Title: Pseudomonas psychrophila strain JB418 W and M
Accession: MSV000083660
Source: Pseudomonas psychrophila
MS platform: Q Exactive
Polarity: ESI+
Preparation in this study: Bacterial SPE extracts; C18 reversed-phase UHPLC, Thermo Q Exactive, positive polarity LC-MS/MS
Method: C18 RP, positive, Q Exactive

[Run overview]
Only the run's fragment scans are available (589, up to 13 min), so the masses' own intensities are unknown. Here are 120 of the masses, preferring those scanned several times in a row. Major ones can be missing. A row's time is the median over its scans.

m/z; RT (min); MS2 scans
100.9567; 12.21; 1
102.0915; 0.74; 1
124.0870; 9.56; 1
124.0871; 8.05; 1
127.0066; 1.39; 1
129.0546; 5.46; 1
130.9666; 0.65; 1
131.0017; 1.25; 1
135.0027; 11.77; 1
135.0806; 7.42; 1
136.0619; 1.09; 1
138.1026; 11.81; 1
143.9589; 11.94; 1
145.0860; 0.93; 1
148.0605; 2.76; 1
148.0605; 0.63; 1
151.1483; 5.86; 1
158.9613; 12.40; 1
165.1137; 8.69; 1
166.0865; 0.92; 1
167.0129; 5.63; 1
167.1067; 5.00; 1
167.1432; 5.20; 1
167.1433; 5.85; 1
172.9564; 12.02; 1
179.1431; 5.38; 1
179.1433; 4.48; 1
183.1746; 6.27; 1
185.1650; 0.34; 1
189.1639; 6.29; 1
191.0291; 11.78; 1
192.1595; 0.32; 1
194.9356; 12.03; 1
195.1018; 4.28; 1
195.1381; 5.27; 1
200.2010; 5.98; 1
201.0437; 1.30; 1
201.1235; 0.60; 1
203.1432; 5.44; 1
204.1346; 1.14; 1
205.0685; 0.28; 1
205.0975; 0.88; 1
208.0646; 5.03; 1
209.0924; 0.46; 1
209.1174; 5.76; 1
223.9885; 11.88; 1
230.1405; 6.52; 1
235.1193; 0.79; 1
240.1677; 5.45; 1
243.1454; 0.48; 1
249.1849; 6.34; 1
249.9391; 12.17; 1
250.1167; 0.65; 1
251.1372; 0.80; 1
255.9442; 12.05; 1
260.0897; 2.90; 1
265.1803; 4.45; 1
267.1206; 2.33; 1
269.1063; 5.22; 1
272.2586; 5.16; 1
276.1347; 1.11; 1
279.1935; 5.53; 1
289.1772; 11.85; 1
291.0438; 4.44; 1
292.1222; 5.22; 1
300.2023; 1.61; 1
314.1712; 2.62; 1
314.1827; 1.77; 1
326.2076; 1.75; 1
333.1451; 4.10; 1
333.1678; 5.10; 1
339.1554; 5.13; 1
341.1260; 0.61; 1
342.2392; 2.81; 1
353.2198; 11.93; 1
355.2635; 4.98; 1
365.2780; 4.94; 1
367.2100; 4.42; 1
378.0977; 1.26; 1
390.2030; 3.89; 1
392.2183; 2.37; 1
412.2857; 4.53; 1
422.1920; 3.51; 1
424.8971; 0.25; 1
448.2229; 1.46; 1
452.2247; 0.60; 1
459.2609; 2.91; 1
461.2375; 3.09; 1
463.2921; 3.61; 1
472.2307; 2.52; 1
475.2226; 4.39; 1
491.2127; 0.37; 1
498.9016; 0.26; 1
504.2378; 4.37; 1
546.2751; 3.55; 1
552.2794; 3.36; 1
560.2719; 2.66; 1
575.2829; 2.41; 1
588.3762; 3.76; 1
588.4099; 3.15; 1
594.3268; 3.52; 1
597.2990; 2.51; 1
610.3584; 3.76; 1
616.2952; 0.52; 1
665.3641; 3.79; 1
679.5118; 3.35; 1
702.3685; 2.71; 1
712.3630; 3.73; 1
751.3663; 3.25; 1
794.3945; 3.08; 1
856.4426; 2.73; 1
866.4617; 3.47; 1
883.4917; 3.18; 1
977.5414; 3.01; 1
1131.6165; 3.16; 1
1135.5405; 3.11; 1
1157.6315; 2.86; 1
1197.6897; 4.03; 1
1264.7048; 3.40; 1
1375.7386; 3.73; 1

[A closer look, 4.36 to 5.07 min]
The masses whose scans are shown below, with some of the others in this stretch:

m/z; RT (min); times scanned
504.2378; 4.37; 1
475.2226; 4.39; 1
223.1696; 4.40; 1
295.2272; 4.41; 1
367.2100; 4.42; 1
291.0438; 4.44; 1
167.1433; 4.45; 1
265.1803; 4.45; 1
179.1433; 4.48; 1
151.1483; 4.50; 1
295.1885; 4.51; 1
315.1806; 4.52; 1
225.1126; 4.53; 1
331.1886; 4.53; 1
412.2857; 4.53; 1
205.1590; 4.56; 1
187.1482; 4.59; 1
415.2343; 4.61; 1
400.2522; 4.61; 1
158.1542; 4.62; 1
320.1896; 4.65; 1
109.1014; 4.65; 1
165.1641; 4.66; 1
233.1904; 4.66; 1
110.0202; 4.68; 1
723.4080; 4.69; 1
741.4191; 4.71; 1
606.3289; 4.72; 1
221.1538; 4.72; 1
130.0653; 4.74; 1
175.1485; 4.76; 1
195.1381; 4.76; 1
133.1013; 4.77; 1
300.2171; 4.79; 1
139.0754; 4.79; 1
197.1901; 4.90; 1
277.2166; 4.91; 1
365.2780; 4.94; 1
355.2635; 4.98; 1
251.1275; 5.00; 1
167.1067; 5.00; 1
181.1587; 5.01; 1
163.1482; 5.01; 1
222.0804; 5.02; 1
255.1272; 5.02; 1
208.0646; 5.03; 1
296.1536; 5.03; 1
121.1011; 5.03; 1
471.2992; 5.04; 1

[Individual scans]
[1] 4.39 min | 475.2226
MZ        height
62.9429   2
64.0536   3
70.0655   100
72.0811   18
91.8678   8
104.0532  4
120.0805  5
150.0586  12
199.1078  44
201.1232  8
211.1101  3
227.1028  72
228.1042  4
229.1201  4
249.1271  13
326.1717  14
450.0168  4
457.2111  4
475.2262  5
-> Ion C20H35N4O7S+, likely [M+H]+ of C20H34N4O7S; structure open. Class: Polypeptides.
Ranked candidates for C20H34N4O7S [M+H]+:
CSCCC(NC(=O)C(NC(=O)C(CCC(=O)O)NC(=O)C1CCCN1)C(C)C)C(=O)O (in silico), p=0.21
other, p=0.79

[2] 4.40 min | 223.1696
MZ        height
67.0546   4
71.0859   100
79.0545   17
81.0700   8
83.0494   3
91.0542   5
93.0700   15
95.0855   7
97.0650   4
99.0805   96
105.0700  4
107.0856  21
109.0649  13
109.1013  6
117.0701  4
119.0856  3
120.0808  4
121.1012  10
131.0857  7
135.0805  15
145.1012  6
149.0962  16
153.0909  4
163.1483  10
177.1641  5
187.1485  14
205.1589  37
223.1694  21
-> Composition C14H23O2+; not identified further.

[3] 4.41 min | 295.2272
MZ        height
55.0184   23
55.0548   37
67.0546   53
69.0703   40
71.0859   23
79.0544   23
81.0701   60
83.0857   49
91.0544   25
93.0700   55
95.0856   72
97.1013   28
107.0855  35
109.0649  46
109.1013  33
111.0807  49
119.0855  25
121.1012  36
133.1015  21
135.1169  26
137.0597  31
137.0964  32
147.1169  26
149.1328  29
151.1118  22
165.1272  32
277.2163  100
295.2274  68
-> Composition C18H31O3+; not identified further.

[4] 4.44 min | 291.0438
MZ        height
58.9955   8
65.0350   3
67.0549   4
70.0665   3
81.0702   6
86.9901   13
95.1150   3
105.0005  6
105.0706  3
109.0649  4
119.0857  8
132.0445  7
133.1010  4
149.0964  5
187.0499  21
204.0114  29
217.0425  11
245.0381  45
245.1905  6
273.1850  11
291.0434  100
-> Ion C13H11N2O4S+, likely [M+H]+ of C13H10N2O4S; structure open.

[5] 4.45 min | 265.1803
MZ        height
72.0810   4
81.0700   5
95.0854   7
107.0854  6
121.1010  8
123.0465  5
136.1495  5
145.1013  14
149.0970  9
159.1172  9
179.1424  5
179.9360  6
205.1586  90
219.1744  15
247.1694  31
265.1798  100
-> Composition C16H25O3+; not identified further.

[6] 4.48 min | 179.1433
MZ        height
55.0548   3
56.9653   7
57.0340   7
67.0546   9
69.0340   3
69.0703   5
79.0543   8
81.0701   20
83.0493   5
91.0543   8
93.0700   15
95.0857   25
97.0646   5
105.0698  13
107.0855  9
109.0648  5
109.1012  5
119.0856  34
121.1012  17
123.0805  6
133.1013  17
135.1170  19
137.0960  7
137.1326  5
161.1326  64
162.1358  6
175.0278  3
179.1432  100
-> Level 3: related to the [M+H-2H2O]+ ion of 10-Hydroxydecanoic acid, O=C(O)CCCCCCCCCO, with +C2H2 (+26.0157 Da). That gives C12H19O+. Most simply C2H2 more (two carbons and a double bond), position undetermined. Treat the relationship as a lead only.

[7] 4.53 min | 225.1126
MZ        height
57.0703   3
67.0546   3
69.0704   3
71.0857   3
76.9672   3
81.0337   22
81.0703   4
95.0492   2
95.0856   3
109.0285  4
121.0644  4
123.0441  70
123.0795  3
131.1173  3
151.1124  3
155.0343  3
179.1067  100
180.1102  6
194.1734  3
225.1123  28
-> Ion C12H17O4+, likely [M+H]+ of C12H16O4; structure open.

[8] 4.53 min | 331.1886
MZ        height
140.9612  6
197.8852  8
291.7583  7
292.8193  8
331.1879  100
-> Tentative composition C18H28NaO4+.

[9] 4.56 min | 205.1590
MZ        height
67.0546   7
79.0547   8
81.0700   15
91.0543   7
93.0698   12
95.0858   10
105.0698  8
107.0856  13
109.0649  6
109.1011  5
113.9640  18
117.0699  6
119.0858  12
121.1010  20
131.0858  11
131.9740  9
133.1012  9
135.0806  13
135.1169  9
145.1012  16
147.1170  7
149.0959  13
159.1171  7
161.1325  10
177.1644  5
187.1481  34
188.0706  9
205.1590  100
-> Composition C14H21O+; not identified further.

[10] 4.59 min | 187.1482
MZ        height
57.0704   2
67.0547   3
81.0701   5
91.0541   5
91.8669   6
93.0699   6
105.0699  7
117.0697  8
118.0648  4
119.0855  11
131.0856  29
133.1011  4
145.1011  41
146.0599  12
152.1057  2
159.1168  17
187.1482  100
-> Composition C14H19+; not identified further.

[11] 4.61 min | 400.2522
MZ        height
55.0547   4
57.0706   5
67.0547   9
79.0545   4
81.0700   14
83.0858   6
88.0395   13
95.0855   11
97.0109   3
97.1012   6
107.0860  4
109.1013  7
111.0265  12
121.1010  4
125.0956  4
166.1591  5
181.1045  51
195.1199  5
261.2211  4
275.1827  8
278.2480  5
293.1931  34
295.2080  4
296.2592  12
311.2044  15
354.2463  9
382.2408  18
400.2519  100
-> Tentative composition C21H38NO4S+.

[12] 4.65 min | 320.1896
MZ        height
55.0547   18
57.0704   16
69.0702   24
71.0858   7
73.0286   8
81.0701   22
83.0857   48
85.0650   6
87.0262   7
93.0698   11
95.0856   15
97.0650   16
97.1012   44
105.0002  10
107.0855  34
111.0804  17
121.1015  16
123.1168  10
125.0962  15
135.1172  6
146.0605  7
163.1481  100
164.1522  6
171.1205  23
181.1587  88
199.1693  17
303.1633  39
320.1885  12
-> Composition C15H30NO4S+; not identified further. Class: Carboxylic acids and derivatives.

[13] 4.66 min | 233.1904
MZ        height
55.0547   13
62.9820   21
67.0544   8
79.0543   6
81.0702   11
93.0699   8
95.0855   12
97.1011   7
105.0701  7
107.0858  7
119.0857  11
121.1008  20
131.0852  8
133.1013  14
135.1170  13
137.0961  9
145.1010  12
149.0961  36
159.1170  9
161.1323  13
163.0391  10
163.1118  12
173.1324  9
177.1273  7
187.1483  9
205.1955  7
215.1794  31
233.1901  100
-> Composition C16H25O+; not identified further.

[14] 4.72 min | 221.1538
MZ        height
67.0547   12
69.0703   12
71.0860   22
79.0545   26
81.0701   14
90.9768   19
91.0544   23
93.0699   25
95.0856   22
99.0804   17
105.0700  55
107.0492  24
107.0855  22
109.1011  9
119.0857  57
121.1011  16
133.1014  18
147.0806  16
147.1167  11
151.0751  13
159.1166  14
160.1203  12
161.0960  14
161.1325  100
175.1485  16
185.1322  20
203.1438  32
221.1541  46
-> Precursor loses H2O to 203.1438, 2 H2O to 185.1322, CH2O2 to 175.1485, C2H4O2 to 161.1325. Tentatively the lipid FA 14:3;O (C14H22O3, [M+H-H2O]+).

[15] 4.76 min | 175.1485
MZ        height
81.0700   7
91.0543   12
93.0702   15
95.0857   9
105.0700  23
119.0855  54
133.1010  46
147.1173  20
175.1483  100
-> Composition C13H19+; not identified further. Possibly formed in the source.

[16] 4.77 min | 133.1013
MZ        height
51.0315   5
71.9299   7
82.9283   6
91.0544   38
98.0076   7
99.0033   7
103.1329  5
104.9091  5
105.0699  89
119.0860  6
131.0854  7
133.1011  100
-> Composition C10H13+; not identified further.

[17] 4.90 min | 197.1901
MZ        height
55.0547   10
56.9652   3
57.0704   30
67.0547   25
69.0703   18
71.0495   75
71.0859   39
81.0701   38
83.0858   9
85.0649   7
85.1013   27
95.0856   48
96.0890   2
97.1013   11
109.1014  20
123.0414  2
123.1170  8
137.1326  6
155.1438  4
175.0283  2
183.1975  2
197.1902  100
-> Composition C13H25O+; not identified further.

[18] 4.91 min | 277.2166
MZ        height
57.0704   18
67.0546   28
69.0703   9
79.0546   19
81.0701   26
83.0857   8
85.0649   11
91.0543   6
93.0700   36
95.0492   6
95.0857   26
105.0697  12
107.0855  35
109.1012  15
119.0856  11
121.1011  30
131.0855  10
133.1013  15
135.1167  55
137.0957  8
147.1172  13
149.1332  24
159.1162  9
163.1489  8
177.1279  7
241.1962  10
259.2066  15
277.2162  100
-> Composition C18H29O2+; not identified further.

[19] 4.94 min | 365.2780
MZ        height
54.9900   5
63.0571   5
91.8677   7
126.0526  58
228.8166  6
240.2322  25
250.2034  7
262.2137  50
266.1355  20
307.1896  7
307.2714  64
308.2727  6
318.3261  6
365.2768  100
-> [M+Na]+ of C19H38N2O3: Lauramidopropyl betaine, CCCCCCCCCCCC(=O)NCCC[N+](C)(C)CC(=O)[O-], or an isomer much like it.

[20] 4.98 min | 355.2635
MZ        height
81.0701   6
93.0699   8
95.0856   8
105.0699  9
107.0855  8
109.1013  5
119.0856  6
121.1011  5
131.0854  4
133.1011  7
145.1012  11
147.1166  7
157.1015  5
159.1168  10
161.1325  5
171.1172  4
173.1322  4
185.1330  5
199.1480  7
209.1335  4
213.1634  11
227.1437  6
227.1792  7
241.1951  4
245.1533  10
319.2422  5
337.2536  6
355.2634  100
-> Composition C24H35O2+; not identified further.

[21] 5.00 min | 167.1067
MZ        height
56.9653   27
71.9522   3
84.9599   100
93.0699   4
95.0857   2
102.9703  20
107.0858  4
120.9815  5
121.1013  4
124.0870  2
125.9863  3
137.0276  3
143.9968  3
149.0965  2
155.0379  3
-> Tentative composition C10H15O2+. The call may need more than this one scan. Much of the strong signal is not assigned to this ion.

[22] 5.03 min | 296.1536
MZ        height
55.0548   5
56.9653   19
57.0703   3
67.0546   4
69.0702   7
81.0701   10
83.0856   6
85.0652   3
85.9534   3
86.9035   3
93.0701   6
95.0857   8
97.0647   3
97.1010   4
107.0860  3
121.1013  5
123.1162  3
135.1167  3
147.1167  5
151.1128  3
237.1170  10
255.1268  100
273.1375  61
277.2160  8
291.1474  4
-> By mass alone: 95.0857 C7H11+, 93.0701 C7H9+, 83.0856 C6H11+, 81.0701 C6H9+, 69.0702 C5H9+. No confident formula. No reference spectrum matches.

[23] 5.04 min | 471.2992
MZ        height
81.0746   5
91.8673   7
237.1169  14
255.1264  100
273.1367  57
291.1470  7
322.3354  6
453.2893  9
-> Formula candidates: C25H44ClN2O4+ 0.16. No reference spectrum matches.

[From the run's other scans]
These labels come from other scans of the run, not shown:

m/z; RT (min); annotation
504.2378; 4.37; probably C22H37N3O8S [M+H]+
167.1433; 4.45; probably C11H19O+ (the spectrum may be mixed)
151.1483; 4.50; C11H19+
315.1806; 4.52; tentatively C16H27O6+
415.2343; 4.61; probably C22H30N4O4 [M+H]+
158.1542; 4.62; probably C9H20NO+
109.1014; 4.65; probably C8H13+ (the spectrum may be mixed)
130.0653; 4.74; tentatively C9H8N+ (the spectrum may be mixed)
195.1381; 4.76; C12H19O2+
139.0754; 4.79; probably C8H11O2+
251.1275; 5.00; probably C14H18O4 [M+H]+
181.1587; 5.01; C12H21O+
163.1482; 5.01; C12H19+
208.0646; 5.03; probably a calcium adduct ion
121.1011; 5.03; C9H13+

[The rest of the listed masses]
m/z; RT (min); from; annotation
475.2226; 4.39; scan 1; probably C20H34N4O7S [M+H]+
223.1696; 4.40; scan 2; C14H23O2+
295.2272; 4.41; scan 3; C18H31O3+
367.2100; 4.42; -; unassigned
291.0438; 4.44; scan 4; probably C13H10N2O4S [M+H]+
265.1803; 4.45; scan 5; C16H25O3+
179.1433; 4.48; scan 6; C12H19O+
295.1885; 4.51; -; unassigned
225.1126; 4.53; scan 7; probably C12H16O4 [M+H]+
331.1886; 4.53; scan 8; tentatively C18H28NaO4+
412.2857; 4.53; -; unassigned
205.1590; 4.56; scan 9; C14H21O+
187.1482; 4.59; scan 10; C14H19+
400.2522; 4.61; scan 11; tentatively C21H38NO4S+
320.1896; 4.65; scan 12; C15H30NO4S+
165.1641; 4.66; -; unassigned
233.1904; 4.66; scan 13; C16H25O+
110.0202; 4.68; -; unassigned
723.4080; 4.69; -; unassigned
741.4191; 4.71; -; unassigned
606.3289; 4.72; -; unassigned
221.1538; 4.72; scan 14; tentatively FA 14:3;O, C14H22O3 [M+H-H2O]+
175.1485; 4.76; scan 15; C13H19+
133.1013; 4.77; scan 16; C10H13+
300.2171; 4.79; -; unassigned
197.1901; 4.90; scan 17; C13H25O+
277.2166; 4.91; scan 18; C18H29O2+
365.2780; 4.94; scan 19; Lauramidopropyl betaine or an isomer, C19H38N2O3 [M+Na]+, usually a lab contaminant
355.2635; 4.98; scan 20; C24H35O2+
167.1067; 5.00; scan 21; tentatively C10H15O2+ (the spectrum may be mixed)
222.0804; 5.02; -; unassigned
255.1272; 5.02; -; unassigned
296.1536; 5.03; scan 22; unassigned
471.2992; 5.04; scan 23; unassigned